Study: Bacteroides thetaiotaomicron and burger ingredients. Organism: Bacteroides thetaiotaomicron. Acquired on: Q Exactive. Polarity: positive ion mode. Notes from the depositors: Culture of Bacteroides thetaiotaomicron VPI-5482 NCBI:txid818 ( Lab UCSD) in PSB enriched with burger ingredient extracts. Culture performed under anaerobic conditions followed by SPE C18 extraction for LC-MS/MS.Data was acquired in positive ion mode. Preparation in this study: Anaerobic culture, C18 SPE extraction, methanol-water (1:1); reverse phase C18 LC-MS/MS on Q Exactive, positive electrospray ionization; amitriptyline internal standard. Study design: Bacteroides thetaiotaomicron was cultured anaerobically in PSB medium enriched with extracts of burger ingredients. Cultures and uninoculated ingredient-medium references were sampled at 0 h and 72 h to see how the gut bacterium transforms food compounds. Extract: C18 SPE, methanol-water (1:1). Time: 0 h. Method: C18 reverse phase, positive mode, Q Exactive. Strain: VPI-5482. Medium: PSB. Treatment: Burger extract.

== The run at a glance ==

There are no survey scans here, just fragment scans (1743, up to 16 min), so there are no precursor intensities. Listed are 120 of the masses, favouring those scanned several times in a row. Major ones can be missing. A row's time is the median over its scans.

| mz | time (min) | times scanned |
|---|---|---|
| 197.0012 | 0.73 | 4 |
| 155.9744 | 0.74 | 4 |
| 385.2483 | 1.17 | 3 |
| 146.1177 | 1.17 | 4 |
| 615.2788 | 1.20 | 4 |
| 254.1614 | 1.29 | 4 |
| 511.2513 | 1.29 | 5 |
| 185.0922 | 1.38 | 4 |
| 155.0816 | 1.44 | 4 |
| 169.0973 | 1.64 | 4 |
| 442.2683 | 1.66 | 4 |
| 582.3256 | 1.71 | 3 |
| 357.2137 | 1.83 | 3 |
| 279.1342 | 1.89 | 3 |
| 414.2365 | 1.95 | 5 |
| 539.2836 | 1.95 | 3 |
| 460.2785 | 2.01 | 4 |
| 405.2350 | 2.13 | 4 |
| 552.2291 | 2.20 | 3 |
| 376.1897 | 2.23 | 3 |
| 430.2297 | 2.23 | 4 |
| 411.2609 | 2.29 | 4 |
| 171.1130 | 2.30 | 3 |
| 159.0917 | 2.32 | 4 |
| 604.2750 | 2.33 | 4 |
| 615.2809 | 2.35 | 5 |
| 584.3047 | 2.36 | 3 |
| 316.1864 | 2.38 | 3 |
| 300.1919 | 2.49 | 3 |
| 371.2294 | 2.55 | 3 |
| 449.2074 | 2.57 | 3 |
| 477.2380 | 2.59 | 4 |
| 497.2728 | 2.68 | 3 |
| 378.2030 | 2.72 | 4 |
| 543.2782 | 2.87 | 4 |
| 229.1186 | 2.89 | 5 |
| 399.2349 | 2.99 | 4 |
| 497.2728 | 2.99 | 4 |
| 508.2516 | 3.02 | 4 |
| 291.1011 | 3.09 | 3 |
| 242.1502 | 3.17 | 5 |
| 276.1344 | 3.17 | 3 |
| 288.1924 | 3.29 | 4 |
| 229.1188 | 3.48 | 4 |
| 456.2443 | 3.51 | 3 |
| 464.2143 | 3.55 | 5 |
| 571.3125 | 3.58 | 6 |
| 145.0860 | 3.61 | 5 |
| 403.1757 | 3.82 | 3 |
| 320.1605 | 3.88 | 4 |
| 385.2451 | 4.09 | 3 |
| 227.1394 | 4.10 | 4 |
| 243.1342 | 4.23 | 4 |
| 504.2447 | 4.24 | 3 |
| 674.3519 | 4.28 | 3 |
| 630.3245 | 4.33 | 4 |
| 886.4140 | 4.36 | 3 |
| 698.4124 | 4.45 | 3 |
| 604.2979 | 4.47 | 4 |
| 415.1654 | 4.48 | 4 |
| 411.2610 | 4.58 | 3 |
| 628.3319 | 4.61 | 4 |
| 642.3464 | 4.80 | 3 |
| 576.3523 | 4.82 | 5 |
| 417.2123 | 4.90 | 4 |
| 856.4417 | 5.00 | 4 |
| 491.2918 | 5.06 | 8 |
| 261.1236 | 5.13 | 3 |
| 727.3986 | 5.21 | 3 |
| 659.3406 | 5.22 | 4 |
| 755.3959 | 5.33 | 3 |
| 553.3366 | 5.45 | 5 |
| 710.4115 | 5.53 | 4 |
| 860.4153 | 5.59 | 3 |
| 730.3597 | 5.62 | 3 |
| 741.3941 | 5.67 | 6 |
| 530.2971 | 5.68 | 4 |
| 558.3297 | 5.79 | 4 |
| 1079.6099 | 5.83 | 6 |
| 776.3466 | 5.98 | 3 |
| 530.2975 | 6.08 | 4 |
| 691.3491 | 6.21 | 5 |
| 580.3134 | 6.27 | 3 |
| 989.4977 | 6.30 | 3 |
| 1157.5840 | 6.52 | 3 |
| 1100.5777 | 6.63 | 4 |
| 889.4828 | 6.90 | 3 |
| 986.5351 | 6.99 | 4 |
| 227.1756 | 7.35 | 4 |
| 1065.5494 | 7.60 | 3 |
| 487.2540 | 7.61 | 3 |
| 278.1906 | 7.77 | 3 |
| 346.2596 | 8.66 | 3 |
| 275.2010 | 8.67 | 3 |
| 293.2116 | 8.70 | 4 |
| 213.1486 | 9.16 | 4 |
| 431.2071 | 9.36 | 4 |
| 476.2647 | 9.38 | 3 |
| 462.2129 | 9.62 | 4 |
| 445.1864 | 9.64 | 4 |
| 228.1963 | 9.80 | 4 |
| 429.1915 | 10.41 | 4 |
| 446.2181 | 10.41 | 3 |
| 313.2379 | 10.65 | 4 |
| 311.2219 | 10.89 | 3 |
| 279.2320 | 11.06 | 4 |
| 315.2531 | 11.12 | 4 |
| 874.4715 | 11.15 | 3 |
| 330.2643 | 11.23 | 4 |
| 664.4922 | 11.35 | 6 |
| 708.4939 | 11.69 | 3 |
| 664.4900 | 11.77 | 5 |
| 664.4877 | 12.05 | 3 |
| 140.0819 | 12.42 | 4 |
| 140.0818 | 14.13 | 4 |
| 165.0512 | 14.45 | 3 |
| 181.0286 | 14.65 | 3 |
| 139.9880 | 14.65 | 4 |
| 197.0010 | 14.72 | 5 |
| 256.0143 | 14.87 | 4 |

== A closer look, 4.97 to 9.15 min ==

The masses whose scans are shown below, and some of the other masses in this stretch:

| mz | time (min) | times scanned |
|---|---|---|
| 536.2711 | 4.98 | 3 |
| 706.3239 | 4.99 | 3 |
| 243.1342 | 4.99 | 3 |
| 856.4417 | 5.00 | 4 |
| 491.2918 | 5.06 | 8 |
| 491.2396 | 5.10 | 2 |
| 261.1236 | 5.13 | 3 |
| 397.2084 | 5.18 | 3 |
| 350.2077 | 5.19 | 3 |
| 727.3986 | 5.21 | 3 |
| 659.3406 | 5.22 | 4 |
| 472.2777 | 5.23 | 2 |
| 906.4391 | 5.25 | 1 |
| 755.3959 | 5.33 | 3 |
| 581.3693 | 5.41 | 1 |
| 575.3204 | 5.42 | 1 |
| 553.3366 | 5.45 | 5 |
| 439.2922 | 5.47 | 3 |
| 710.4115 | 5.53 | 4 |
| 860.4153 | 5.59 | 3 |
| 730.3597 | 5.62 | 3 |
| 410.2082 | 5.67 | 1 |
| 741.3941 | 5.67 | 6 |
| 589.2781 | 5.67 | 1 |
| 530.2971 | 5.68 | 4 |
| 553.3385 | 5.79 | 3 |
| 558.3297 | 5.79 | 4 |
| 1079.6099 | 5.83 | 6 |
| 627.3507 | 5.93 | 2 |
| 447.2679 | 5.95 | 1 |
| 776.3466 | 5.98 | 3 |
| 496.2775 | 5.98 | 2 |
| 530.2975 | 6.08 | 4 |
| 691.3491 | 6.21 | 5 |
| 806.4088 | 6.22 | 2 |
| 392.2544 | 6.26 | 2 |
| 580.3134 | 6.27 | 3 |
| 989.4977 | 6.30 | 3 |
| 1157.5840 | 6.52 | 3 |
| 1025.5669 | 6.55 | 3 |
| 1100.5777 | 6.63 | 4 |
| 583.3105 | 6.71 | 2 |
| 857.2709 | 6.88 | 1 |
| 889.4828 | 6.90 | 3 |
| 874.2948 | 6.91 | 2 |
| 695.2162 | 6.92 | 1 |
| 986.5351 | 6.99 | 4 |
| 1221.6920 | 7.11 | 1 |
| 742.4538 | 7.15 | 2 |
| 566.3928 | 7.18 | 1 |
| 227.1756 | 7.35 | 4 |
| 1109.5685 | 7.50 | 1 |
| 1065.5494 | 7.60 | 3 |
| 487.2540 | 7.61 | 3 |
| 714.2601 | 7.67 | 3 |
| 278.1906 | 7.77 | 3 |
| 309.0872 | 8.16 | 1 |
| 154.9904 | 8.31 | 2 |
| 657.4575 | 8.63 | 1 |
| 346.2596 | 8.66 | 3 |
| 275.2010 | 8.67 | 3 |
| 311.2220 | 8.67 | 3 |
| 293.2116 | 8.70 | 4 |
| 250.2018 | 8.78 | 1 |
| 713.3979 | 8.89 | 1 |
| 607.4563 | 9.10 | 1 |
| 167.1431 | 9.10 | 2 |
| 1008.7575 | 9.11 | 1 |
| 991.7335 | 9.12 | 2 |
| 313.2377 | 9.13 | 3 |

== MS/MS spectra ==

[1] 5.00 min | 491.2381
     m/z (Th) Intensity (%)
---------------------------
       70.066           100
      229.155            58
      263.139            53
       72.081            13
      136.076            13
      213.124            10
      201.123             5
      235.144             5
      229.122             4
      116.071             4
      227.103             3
Small ions: 136.076 C8H10NO+, 72.081 C4H10N+, 70.066 C4H8N+. Possible markers: 70.066 (proline immonium). Tentative formulas, best first: C25H35N2O8+, score 0.09.

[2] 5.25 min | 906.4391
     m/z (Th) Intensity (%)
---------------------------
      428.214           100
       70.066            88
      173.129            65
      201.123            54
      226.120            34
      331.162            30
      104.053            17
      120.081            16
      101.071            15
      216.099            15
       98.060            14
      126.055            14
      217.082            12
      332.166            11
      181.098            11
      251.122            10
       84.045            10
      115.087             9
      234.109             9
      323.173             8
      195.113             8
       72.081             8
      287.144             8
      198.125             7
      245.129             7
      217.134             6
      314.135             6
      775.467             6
Ion C41H64N9O12S+, likely [M+H]+ of C41H63N9O12S; structure open.
Ranked candidates for C41H63N9O12S [M+H]+:
  CSCCC(NC(=O)C(NC(=O)C(N)C(C)O)C(C)C)C(=O)NC(Cc1ccccc1)C(=O)N1CCCC1C(=O)N1CCCC1C(=O)NC(CCC(N)=O)C(=O)NC(CO)C(=O)O (in silico), p=17%
  none of these, p=83%
Peaks:
  287.144 C21H19O+
  234.109 C8H16N3O5+
  217.134 C13H17N2O+
  217.082 C8H13N2O5+
  201.123 C9H17N2O3+
  173.129 C8H17N2O2+
  126.055 C6H8NO2+
  120.081 C8H10N+
  115.087 C5H11N2O+
  104.053 C4H10NS+
  101.071 C4H9N2O+
  98.060 C5H8NO+
  84.045 C4H6NO+
  72.081 C4H10N+
  70.066 C4H8N+

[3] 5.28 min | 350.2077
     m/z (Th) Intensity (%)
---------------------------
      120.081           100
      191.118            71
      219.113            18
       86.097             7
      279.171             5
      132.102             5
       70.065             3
Ion C18H28N3O4+, likely [M+H]+ of C18H27N3O4; structure open.
Ranked candidates for C18H27N3O4 [M+H]+:
  Ala-Phe-Leu, CC(C)CC(NC(=O)C(Cc1ccccc1)NC(=O)C(C)N)C(=O)O, p=16%
  Ala-Phe-Ile, CCC(C)C(NC(=O)C(Cc1ccccc1)NC(=O)C(C)N)C(=O)O, p=12%
  none of these, p=72%
Peaks:
  279.171 C15H23N2O3+ (loss of C3H5NO)
  219.113 C12H15N2O2+
  191.118 C11H15N2O+
  132.102 C6H14NO2+
  120.081 C8H10N+
  86.097 C5H12N+

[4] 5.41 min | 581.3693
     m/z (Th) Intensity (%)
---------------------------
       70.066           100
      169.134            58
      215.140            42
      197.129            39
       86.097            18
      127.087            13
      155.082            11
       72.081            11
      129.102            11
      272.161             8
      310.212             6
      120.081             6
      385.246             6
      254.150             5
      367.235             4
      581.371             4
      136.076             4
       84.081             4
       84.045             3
Tentatively CC(C)CC(NC(=O)C(NC(=O)C1CCCN1)C(C)C)C(=O)NCC(=O)N1CCCC1C(=O)NC(C(=O)O)C(C)C or a related isomer (C28H48N6O7, [M+H]+).
Ranked candidates for C28H48N6O7 [M+H]+:
  CC(C)CC(NC(=O)C(NC(=O)C1CCCN1)C(C)C)C(=O)NCC(=O)N1CCCC1C(=O)NC(C(=O)O)C(C)C, p=42%
  none of these, p=58%
Peaks:
  581.371 C28H49N6O7+ precursor
  385.246 C18H33N4O5+
  367.235 C18H31N4O4+
  310.212 C16H28N3O3+
  272.161 C12H22N3O4+
  254.150 C12H20N3O3+
  215.140 C10H19N2O3+
  197.129 C10H17N2O2+
  169.134 C9H17N2O+
  155.082 C7H11N2O2+
  129.102 C6H13N2O+
  127.087 C6H11N2O+
  120.081 C8H10N+
  86.097 C5H12N+
  72.081 C4H10N+
  70.066 C4H8N+

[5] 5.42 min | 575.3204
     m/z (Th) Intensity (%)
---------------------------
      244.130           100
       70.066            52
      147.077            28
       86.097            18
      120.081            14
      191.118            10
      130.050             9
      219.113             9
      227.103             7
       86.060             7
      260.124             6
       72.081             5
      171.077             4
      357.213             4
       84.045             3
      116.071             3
Small ions: 147.077 C5H11N2O3+, 130.050 C5H8NO3+, 120.081 C8H10N+, 86.097 C5H12N+, 86.060 C4H8NO+, 70.066 C4H8N+. Possible markers: 86.097 (leucine or isoleucine immonium), 70.066 (proline immonium).

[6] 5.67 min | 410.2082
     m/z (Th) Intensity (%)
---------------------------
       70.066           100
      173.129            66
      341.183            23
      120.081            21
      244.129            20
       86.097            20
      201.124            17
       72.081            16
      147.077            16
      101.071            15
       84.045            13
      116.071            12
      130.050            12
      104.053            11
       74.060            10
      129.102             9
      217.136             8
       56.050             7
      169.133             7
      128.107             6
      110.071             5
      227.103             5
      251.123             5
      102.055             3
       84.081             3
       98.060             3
Tentative formulas, best first: C23H28N3O4+, score 0.67. Top candidate: [M+H]+ of C23H27N3O4. Under C23H28N3O4+: assigned ions: 244.129 C10H18N3O4+, 227.103 C10H15N2O4+, 201.124 C9H17N2O3+, 173.129 C8H17N2O2+, 169.133 C9H17N2O+, 147.077 C5H11N2O3+, 130.050 C5H8NO3+, 129.102 C6H13N2O+, 128.107 C7H14NO+, 120.081 C8H10N+, 116.071 C5H10NO2+, 110.071 C5H8N3+, 101.071 C4H9N2O+, 86.097 C5H12N+, 84.045 C4H6NO+, 74.060 C3H8NO+, 72.081 C4H10N+, 70.066 C4H8N+, 56.050 C3H6N+.

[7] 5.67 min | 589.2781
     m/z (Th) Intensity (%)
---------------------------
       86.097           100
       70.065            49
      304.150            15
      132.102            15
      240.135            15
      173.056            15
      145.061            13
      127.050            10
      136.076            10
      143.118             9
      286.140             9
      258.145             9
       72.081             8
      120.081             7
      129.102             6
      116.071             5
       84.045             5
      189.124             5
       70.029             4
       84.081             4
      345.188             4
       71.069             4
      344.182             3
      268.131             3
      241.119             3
Small ions: 173.056 C6H9N2O4+, 145.061 C5H9N2O3+, 143.118 C7H15N2O+, 136.076 C8H10NO+, 132.102 C6H14NO2+, 129.102 C6H13N2O+, 127.050 C5H7N2O2+, 120.081 C8H10N+, 116.071 C5H10NO2+, 86.097 C5H12N+, 72.081 C4H10N+, 70.065 C4H8N+. Possible markers: 86.097 (leucine or isoleucine immonium), 70.065 (proline immonium).

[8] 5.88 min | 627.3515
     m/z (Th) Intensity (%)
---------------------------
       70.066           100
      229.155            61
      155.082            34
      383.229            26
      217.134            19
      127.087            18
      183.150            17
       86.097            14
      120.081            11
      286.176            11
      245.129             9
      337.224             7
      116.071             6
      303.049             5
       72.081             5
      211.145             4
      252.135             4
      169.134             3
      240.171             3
[M+H]+ of C32H46N6O7; probably Isoleucine, L-prolyl-phenylalanyl-prolylglycyl-prolyl-, CCC(C)C(NC(=O)C1CCCN1C(=O)CNC(=O)C1CCCN1C(=O)C(Cc1ccccc1)NC(=O)C1CCCN1)C(=O)O or a near isomer.
Peaks:
  383.229 C18H31N4O5+
  286.176 C13H24N3O4+
  245.129 C14H17N2O2+
  229.155 C11H21N2O3+
  217.134 C13H17N2O+
  183.150 C10H19N2O+
  155.082 C7H11N2O2+
  127.087 C6H11N2O+
  120.081 C8H10N+
  116.071 C5H10NO2+
  86.097 C5H12N+
  72.081 C4H10N+
  70.066 C4H8N+

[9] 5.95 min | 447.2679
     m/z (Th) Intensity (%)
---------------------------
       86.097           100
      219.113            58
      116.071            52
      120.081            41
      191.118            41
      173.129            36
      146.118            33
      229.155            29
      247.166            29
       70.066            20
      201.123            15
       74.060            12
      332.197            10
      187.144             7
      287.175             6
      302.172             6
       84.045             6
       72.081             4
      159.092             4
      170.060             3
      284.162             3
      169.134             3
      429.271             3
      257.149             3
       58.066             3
Small ions: 173.129 C8H17N2O2+, 146.118 C7H16NO2+, 120.081 C8H10N+, 116.071 C5H10NO2+, 86.097 C5H12N+, 84.045 C4H6NO+, 74.060 C3H8NO+, 70.066 C4H8N+. Possible markers: 120.081 (phenylalanine immonium), 86.097 (leucine or isoleucine immonium), 70.066 (proline immonium).

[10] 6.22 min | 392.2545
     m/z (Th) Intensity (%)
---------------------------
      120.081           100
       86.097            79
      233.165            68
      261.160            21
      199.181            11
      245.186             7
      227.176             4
Ion C21H34N3O4+, likely [M+H]+ of C21H33N3O4; structure open.
Ranked candidates for C21H33N3O4 [M+H]+:
  Leu-Leu-Phe, CC(C)CC(N)C(=O)NC(CC(C)C)C(=O)NC(Cc1ccccc1)C(=O)O, p=14%
  Ile-Leu-Phe, CCC(C)C(N)C(=O)NC(CC(C)C)C(=O)NC(Cc1ccccc1)C(=O)O, p=5%
  Ile-Ile-Phe, CCC(C)C(N)C(=O)NC(C(=O)NC(Cc1ccccc1)C(=O)O)C(C)CC, p=4%
  Leu-Ile-Phe, CCC(C)C(NC(=O)C(N)CC(C)C)C(=O)NC(Cc1ccccc1)C(=O)O, p=3%
  none of these, p=74%
Peaks:
  261.160 C15H21N2O2+
  245.186 C12H25N2O3+
  233.165 C14H21N2O+
  227.176 C12H23N2O2+
  199.181 C11H23N2O+
  120.081 C8H10N+
  86.097 C5H12N+

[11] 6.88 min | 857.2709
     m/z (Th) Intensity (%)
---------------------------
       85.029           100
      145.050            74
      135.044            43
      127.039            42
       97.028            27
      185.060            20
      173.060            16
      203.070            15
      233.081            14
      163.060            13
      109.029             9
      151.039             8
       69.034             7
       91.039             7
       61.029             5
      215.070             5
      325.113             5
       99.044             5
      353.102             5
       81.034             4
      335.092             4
Tentatively OCC1OC(OCC2OC(Oc3cc4c(cc3C3OCC5C(c6ccc7c(c6)OCO7)OCC35)OCO4)C(OC3OC(CO)C(O)C(O)C3O)C(O)C2O)C(O)C(O)C1O or a related isomer (C38H48O22, [M+H]+).
Ranked candidates for C38H48O22 [M+H]+:
  OCC1OC(OCC2OC(Oc3cc4c(cc3C3OCC5C(c6ccc7c(c6)OCO7)OCC35)OCO4)C(OC3OC(CO)C(O)C(O)C3O)C(O)C2O)C(O)C(O)C1O, p=28%
  OCC1OC(OCC2OC(Oc3cc4c(cc3C3OCC5C(c6ccc7c(c6)OCO7)OCC35)OCO4)C(O)C(OC3OC(CO)C(O)C(O)C3O)C2O)C(O)C(O)C1O, p=12%
  OCC1OC(OCC2OC(OCC3OC(Oc4cc5c(cc4C4OCC6C(c7ccc8c(c7)OCO8)OCC46)OCO5)C(O)C(O)C3O)C(O)C(O)C2O)C(O)C(O)C1O, p=7%
  none of these, p=53%
Peaks:
  353.102 C20H17O6+
  325.113 C12H21O10+
  233.081 C13H13O4+
  215.070 C13H11O3+
  203.070 C12H11O3+
  185.060 C12H9O2+
  173.060 C11H9O2+
  163.060 C6H11O5+
  151.039 C8H7O3+
  145.050 C6H9O4+
  135.044 C8H7O2+
  127.039 C6H7O3+
  109.029 C6H5O2+
  99.044 C5H7O2+
  97.028 C5H5O2+
  91.039 C3H7O3+
  85.029 C4H5O2+
  81.034 C5H5O+
  69.034 C4H5O+
  61.029 C2H5O2+

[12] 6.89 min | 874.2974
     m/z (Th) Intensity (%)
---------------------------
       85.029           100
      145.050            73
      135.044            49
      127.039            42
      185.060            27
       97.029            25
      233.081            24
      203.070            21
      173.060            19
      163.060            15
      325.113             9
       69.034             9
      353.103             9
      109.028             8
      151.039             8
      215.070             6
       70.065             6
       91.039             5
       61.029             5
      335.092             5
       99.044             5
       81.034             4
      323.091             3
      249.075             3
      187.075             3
Appears at about the same time as scan 11, and the two masses fit one molecule, C38H48O22, as [M+H]+ there and [M+NH4]+ here. Tentatively OCC1OC(OCC2OC(Oc3cc4c(cc3C3OCC5C(c6ccc7c(c6)OCO7)OCC35)OCO4)C(OC3OC(CO)C(O)C(O)C3O)C(O)C2O)C(O)C(O)C1O or a related isomer (C38H48O22, [M+NH4]+).
Ranked candidates for C38H48O22 [M+NH4]+:
  OCC1OC(OCC2OC(Oc3cc4c(cc3C3OCC5C(c6ccc7c(c6)OCO7)OCC35)OCO4)C(OC3OC(CO)C(O)C(O)C3O)C(O)C2O)C(O)C(O)C1O, p=24%
  OCC1OC(OCC2OC(Oc3cc4c(cc3C3OCC5C(c6ccc7c(c6)OCO7)OCC35)OCO4)C(O)C(OC3OC(CO)C(O)C(O)C3O)C2O)C(O)C(O)C1O, p=12%
  OCC1OC(OCC2OC(OCC3OC(Oc4cc5c(cc4C4OCC6C(c7ccc8c(c7)OCO8)OCC46)OCO5)C(O)C(O)C3O)C(O)C(O)C2O)C(O)C(O)C1O, p=11%
  OCC1OC(OCC2OC(Oc3cc(C4OCC5C(c6ccc7c(c6)OCO7)OCC45)cc4c3OCO4)C(OC3OC(CO)C(O)C(O)C3O)C(O)C2O)C(O)C(O)C1O, p=5%
  none of these, p=48%
Peaks:
  353.103 C20H17O6+
  335.092 C20H15O5+
  325.113 C12H21O10+
  233.081 C13H13O4+
  215.070 C13H11O3+
  203.070 C12H11O3+
  185.060 C12H9O2+
  173.060 C11H9O2+
  163.060 C6H11O5+
  151.039 C8H7O3+
  145.050 C6H9O4+
  135.044 C8H7O2+
  127.039 C6H7O3+
  109.028 C6H5O2+
  99.044 C5H7O2+
  97.029 C5H5O2+
  91.039 C3H7O3+
  85.029 C4H5O2+
  81.034 C5H5O+
  69.034 C4H5O+
  61.029 C2H5O2+

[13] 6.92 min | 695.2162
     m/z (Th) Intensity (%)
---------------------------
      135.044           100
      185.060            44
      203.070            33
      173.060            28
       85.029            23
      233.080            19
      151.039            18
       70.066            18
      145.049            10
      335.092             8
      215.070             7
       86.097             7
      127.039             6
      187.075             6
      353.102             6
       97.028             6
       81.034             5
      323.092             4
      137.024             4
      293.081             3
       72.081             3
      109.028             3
Small ions: 127.039 C6H7O3+, 97.028 C5H5O2+, 86.097 C5H12N+, 85.029 C4H5O2+, 70.066 C4H8N+. Possible markers: 70.066 (proline immonium). Tentative formulas, best first: C27H39N2O19+, score 0.17.

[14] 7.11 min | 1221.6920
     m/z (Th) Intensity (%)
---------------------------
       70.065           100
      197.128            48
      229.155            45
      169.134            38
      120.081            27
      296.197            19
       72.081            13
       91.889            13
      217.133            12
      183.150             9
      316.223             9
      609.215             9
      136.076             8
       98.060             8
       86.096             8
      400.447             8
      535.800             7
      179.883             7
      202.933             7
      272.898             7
Small ions: 169.134 C9H17N2O+, 136.076 C8H10NO+, 120.081 C8H10N+, 98.060 C5H8NO+, 86.096 C5H12N+, 72.081 C4H10N+, 70.065 C4H8N+. Possible markers: 120.081 (phenylalanine immonium), 70.065 (proline immonium).

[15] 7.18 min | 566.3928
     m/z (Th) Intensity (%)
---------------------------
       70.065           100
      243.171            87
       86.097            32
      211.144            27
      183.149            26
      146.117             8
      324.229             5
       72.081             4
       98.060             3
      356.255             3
Small ions: 146.117 C7H16NO2+, 86.097 C5H12N+, 70.065 C4H8N+. Possible markers: 86.097 (leucine or isoleucine immonium), 70.065 (proline immonium). Tentative formulas, best first: C32H53N3NaO4+, score 0.10.

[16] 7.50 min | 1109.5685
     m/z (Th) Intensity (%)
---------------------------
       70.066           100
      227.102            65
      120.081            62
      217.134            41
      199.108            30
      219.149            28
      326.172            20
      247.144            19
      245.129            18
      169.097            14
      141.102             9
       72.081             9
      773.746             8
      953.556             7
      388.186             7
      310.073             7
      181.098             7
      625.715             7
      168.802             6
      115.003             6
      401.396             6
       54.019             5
Ion C57H77N10O13+, likely [M+H]+ of C57H76N10O13; structure open.
Ranked candidates for C57H76N10O13 [M+H]+:
  CC(NC(=O)C(NC(=O)C(N)Cc1ccccc1)C(C)C)C(=O)N1CCCC1C(=O)NC(Cc1ccccc1)C(=O)N1CCCC1C(=O)NC(CCC(=O)O)C(=O)NC(C(=O)NC(Cc1ccccc1)C(=O)NCC(=O)O)C(C)C, p=22%
  none of these, p=78%
Peaks:
  401.396 C21H49N6O+
  247.144 C14H19N2O2+
  245.129 C14H17N2O2+
  227.102 C10H15N2O4+
  219.149 C13H19N2O+
  217.134 C13H17N2O+
  199.108 C9H15N2O3+
  181.098 C9H13N2O2+
  169.097 C8H13N2O2+
  141.102 C7H13N2O+
  120.081 C8H10N+
  115.003 C4H3O4+
  72.081 C4H10N+
  70.066 C4H8N+

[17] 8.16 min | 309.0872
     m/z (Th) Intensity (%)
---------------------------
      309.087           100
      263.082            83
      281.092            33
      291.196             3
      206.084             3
Likely Flazin, O=C(O)c1cc2c([nH]c3ccccc32)c(-c2ccc(CO)o2)n1 (C17H12N2O4, [M+H]+).
Ranked candidates for C17H12N2O4 [M+H]+:
  Flazin, O=C(O)c1cc2c([nH]c3ccccc32)c(-c2ccc(CO)o2)n1, p=75%
  none of these, p=25%
Peaks:
  309.087 C17H13N2O4+ precursor
  281.092 C16H13N2O3+ (loss of CO)
  263.082 C16H11N2O2+ (loss of CH2O2)

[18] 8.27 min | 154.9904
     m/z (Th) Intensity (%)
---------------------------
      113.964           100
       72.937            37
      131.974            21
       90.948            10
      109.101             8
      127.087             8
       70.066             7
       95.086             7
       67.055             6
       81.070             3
Likely inorganic or metal-containing ion.

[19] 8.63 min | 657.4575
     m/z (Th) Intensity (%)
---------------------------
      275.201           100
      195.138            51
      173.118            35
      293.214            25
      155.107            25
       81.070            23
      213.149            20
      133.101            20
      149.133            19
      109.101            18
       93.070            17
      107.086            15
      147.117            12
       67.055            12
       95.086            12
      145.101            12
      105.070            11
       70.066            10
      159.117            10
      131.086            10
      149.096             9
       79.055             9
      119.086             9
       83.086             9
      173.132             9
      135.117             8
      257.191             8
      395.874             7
Small ions: 173.132 C13H17+, 173.118 C9H17O3+, 159.117 C12H15+, 155.107 C9H15O2+, 149.133 C11H17+, 149.096 C10H13O+, 147.117 C11H15+, 145.101 C11H13+, 135.117 C10H15+, 133.101 C10H13+, 131.086 C10H11+, 119.086 C9H11+, 109.101 C8H13+, 107.086 C8H11+, 105.070 C8H9+, 95.086 C7H11+, 93.070 C7H9+, 83.086 C6H11+, 81.070 C6H9+, 79.055 C6H7+, 70.066 C4H8N+, 67.055 C5H7+.

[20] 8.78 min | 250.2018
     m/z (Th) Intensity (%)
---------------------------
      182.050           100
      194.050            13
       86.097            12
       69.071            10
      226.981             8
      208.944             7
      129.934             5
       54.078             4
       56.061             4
Small ions: 86.097 C5H12N+.

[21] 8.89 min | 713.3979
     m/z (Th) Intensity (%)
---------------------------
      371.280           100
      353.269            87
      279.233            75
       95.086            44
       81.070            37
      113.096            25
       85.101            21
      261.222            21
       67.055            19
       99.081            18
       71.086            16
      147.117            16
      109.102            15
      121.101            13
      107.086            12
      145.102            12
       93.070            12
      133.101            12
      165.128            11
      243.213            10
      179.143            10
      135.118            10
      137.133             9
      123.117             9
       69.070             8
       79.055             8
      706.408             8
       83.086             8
Small ions: 165.128 C11H17O+, 147.117 C11H15+, 145.102 C11H13+, 137.133 C10H17+, 133.101 C10H13+, 123.117 C9H15+, 121.101 C9H13+, 113.096 C7H13O+, 109.102 C8H13+, 107.086 C8H11+, 99.081 C6H11O+, 95.086 C7H11+, 93.070 C7H9+, 85.101 C6H13+, 83.086 C6H11+, 81.070 C6H9+, 79.055 C6H7+, 71.086 C5H11+, 69.070 C5H9+, 67.055 C5H7+. Tentative formulas, best first: C33H61O16+, score 0.45.

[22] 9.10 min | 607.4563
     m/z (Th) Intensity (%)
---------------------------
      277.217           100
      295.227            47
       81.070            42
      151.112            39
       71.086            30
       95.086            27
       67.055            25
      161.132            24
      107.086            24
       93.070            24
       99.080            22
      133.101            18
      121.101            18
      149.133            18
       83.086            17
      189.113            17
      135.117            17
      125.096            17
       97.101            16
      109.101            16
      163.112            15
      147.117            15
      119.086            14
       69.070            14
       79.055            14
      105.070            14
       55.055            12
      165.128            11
Ion formula probably C36H63O7+. This ion alone may not settle the call.
Peaks:
  295.227 C18H31O3+
  277.217 C18H29O2+
  189.113 C9H17O4+
  165.128 C11H17O+
  163.112 C11H15O+
  161.132 C12H17+
  151.112 C10H15O+
  149.133 C11H17+
  147.117 C11H15+
  135.117 C10H15+
  133.101 C10H13+
  125.096 C8H13O+
  121.101 C9H13+
  119.086 C9H11+
  109.101 C8H13+
  107.086 C8H11+
  105.070 C8H9+
  99.080 C6H11O+
  97.101 C7H13+
  95.086 C7H11+
  93.070 C7H9+
  83.086 C6H11+
  81.070 C6H9+
  79.055 C6H7+
  71.086 C5H11+
  69.070 C5H9+
  67.055 C5H7+
  55.055 C4H7+

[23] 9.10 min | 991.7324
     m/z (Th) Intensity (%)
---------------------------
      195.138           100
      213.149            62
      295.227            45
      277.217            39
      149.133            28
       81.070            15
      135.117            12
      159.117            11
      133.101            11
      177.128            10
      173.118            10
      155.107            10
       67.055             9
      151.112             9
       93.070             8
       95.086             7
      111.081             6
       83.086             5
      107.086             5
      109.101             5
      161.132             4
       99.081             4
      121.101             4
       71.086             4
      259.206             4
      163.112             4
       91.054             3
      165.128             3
Small ions: 173.118 C9H17O3+, 159.117 C12H15+, 155.107 C9H15O2+, 151.112 C10H15O+, 149.133 C11H17+, 135.117 C10H15+, 133.101 C10H13+, 111.081 C7H11O+, 95.086 C7H11+, 93.070 C7H9+, 83.086 C6H11+, 81.070 C6H9+, 67.055 C5H7+.

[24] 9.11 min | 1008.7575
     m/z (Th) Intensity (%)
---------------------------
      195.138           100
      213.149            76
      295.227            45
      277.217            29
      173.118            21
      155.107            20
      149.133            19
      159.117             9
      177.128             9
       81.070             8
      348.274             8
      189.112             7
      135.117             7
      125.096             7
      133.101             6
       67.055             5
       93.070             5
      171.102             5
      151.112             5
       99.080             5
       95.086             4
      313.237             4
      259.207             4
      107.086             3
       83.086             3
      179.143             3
Small ions: 173.118 C9H17O3+, 159.117 C12H15+, 155.107 C9H15O2+, 149.133 C11H17+, 135.117 C10H15+, 133.101 C10H13+, 125.096 C8H13O+, 81.070 C6H9+, 67.055 C5H7+.

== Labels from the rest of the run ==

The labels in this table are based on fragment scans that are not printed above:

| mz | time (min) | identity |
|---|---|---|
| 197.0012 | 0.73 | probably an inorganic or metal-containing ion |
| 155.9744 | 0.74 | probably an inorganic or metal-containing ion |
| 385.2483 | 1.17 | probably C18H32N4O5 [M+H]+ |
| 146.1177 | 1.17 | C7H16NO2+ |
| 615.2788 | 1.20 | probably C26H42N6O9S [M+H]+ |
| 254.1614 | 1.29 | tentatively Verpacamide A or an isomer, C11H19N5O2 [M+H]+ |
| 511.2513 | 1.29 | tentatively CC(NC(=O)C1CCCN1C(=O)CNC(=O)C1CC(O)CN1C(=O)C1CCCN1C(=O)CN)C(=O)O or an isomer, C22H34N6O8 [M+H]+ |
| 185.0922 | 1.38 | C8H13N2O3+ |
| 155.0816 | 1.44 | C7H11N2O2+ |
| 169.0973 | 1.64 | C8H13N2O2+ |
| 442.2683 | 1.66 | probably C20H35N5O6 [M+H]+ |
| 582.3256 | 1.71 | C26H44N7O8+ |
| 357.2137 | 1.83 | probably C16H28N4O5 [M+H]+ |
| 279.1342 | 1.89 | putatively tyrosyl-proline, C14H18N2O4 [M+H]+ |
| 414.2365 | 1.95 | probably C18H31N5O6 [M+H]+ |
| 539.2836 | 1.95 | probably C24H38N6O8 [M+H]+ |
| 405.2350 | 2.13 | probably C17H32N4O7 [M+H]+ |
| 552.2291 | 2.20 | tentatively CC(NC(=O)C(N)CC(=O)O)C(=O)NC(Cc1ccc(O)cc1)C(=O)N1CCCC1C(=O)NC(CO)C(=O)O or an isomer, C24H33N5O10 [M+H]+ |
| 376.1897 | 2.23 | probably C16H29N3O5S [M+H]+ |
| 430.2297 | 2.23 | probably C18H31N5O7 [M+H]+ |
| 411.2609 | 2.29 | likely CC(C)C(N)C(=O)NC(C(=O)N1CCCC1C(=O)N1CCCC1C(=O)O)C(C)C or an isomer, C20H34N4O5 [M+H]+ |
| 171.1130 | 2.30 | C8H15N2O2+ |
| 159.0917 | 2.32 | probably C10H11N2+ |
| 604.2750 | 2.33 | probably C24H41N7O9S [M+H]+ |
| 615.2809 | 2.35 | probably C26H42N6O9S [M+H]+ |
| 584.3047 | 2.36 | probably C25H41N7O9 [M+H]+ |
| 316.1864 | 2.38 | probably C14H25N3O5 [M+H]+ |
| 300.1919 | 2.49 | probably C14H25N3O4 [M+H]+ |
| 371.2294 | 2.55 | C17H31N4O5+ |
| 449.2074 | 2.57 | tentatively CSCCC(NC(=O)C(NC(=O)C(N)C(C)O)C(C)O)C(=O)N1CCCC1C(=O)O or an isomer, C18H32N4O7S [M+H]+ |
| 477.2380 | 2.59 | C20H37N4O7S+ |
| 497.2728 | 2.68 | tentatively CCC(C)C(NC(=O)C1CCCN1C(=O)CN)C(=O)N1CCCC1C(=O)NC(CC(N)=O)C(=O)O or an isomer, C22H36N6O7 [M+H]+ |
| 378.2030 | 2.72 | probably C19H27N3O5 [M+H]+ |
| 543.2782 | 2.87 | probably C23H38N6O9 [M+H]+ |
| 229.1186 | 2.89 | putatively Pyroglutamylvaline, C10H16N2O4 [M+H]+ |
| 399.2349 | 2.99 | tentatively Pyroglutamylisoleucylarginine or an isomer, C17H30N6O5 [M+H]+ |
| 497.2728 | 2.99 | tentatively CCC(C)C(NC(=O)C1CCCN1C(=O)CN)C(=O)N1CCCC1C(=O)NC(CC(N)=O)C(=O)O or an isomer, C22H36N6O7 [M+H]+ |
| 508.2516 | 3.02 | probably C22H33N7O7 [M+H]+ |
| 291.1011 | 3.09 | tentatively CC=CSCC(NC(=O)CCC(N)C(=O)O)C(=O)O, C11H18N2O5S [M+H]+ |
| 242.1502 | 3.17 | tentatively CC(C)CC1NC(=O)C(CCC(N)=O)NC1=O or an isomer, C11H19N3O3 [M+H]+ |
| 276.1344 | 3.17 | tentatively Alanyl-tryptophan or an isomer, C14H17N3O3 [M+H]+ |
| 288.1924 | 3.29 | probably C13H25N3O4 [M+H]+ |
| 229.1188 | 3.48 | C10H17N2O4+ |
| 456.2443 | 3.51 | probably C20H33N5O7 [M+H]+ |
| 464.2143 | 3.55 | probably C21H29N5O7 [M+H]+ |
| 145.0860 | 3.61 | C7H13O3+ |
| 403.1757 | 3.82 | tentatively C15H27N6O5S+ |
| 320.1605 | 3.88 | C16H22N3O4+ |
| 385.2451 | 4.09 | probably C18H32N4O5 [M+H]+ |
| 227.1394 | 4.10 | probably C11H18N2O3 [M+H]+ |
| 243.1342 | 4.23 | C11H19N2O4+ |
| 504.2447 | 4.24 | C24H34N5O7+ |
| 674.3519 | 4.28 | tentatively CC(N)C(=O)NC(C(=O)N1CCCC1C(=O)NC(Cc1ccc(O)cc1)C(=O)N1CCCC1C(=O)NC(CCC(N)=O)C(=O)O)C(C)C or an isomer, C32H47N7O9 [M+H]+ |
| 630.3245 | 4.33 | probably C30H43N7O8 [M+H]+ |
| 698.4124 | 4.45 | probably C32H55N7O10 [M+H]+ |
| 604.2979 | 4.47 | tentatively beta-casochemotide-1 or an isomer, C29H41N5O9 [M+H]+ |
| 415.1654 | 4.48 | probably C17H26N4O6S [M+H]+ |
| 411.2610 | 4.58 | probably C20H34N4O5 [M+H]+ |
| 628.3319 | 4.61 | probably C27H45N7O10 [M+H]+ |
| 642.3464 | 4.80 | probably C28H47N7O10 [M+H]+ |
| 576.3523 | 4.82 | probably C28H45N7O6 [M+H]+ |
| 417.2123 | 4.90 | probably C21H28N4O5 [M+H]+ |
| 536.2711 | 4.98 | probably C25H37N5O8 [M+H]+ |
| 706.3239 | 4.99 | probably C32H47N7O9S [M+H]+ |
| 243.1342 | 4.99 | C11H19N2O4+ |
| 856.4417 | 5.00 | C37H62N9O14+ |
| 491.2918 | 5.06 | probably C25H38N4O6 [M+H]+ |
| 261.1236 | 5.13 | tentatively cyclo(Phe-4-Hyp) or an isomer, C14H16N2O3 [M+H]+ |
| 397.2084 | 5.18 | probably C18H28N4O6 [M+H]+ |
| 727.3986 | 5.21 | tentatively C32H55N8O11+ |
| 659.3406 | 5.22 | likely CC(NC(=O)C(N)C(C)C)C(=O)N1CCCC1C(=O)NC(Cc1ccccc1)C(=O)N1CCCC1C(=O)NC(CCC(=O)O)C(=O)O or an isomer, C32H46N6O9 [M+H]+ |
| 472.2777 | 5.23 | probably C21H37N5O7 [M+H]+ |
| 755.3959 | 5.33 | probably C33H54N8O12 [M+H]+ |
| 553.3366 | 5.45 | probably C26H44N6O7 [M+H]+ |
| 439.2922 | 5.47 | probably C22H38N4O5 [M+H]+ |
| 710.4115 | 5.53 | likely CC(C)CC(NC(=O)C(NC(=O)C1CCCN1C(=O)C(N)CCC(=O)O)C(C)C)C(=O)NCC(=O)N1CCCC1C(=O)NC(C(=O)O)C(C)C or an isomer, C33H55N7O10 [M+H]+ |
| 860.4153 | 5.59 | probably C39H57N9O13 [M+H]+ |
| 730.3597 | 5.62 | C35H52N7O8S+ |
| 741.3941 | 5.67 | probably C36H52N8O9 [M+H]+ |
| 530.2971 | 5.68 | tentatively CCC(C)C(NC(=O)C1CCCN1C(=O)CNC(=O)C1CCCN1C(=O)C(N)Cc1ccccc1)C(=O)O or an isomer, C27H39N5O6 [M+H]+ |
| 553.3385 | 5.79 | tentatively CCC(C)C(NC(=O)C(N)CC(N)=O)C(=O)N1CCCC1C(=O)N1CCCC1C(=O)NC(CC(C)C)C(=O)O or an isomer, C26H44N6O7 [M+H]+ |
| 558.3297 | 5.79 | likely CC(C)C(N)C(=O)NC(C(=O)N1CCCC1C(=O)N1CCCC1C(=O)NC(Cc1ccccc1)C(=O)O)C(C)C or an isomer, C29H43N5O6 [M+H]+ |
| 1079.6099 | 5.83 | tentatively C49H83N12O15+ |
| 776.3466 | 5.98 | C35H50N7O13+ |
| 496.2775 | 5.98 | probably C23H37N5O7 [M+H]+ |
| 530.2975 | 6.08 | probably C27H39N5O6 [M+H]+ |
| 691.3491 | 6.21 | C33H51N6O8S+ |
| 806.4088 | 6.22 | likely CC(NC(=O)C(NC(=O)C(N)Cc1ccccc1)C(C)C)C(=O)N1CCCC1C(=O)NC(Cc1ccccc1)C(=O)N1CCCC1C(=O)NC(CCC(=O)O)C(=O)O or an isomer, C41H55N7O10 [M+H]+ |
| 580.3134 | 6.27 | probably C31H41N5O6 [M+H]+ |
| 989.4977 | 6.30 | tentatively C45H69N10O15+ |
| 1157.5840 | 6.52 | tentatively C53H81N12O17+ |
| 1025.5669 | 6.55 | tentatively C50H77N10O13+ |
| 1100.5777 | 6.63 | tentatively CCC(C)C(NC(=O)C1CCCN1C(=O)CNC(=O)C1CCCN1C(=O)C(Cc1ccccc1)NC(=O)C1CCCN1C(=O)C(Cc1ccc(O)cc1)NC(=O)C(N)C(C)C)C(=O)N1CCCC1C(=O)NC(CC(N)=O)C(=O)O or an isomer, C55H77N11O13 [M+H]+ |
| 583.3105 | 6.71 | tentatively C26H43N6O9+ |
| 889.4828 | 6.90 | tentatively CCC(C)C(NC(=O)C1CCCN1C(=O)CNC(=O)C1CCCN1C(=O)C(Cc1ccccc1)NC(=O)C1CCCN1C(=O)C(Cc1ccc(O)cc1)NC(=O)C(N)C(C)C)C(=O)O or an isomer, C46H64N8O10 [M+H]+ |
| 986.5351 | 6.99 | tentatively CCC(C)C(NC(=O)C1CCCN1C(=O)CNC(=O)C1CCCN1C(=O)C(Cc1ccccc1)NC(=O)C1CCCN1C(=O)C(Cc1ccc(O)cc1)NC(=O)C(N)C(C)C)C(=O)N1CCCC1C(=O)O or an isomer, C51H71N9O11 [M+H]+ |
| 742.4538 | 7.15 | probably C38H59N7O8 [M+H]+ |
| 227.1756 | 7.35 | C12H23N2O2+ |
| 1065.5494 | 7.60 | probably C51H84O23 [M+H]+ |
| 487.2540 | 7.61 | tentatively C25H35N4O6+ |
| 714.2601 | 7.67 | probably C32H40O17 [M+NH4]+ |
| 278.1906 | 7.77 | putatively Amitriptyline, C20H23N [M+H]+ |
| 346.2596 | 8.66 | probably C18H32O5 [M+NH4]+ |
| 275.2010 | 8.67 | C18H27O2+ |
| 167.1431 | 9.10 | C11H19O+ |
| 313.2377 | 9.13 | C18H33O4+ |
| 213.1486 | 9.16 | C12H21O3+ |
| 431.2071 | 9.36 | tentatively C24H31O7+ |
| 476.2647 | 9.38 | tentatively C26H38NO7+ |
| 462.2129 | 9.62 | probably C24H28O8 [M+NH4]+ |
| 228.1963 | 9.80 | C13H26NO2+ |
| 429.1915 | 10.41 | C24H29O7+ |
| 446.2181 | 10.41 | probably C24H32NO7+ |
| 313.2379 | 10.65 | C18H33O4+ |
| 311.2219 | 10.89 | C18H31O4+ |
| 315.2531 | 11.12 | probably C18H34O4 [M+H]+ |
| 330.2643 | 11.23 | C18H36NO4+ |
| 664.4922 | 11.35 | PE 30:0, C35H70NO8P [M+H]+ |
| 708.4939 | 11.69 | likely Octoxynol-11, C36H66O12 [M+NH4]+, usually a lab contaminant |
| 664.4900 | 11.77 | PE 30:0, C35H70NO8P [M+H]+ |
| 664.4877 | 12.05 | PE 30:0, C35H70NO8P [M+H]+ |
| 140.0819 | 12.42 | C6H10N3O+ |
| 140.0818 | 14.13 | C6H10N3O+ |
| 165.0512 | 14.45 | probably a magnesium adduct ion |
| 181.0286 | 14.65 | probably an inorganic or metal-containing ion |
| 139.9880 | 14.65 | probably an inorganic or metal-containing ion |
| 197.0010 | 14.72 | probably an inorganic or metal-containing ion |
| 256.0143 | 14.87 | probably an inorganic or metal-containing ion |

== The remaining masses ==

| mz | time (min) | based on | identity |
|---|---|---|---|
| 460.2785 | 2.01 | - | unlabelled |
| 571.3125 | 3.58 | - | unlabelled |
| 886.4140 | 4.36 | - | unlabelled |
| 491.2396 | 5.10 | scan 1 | unlabelled |
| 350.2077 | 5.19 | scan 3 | probably C18H27N3O4 [M+H]+ |
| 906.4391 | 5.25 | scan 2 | probably C41H63N9O12S [M+H]+ |
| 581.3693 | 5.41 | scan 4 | tentatively CC(C)CC(NC(=O)C(NC(=O)C1CCCN1)C(C)C)C(=O)NCC(=O)N1CCCC1C(=O)NC(C(=O)O)C(C)C or an isomer, C28H48N6O7 [M+H]+ |
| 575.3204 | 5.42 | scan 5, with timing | probably [M+Na]+ of the molecule that gives 553.3366 (C26H44N6O7) |
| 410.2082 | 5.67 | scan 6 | unlabelled |
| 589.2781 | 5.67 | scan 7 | unlabelled |
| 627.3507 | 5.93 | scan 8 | likely Isoleucine, L-prolyl-phenylalanyl-prolylglycyl-prolyl- or an isomer, C32H46N6O7 [M+H]+ |
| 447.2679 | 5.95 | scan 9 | unlabelled |
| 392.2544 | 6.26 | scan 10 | probably C21H33N3O4 [M+H]+ |
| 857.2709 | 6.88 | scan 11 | tentatively OCC1OC(OCC2OC(Oc3cc4c(cc3C3OCC5C(c6ccc7c(c6)OCO7)OCC35)OCO4)C(OC3OC(CO)C(O)C(O)C3O)C(O)C2O)C(O)C(O)C1O or an isomer, C38H48O22 [M+H]+ |
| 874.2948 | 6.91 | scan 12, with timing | probably [M+NH4]+ of the molecule that gives 857.2709 (C38H48O22) |
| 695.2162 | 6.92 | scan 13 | unlabelled |
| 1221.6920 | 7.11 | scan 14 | unlabelled |
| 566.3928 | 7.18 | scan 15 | unlabelled |
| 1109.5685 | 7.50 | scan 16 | probably C57H76N10O13 [M+H]+ |
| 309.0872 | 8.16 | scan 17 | likely Flazin, C17H12N2O4 [M+H]+ |
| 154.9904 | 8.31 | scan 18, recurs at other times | probably an inorganic or metal-containing ion (perhaps background, or a peak's tail) |
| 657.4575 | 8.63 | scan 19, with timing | probably [2M+H]+ of the molecule that gives 346.2596 (C18H32O5) |
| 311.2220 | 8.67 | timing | probably [M+H-H2O]+ of the molecule that gives 346.2596 (C18H32O5) |
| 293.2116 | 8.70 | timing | probably [M+H-2H2O]+ of the molecule that gives 346.2596 (C18H32O5) |
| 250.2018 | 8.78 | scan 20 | unlabelled |
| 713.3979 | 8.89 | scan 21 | unlabelled |
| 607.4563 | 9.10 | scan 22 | tentatively C36H63O7+ |
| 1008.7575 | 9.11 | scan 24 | unlabelled |
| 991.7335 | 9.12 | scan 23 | unlabelled |
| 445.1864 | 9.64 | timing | probably [M+H]+ of the molecule that gives 462.2129 (C24H28O8) |
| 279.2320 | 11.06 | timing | probably [M+H-2H2O]+ of the molecule that gives 315.2531 (C18H34O4) |
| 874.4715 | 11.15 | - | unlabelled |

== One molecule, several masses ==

- At 5.45 min, 2 masses probably come from one molecule, C26H44N6O7: 553.3366 [M+H]+ and 575.3204 [M+Na]+.
- At 6.88 min, 2 masses probably come from one molecule, tentatively OCC1OC(OCC2OC(Oc3cc4c(cc3C3OCC5C(c6ccc7c(c6)OCO7)OCC35)OCO4)C(OC3OC(CO)C(O)C(O)C3O)C(O)C2O)C(O)C(O)C1O or an isomer (C38H48O22): 857.2709 [M+H]+ and 874.2948 [M+NH4]+.
- At 8.66 min, 4 masses probably come from one molecule, C18H32O5: 346.2596 [M+NH4]+, 311.2220 [M+H-H2O]+, 293.2116 [M+H-2H2O]+ and 657.4575 [2M+H]+.
- At 9.62 min, 2 masses probably come from one molecule, C24H28O8: 462.2129 [M+NH4]+ and 445.1864 [M+H]+.
- At 11.12 min, 2 masses probably come from one molecule, C18H34O4: 315.2531 [M+H]+ and 279.2320 [M+H-2H2O]+.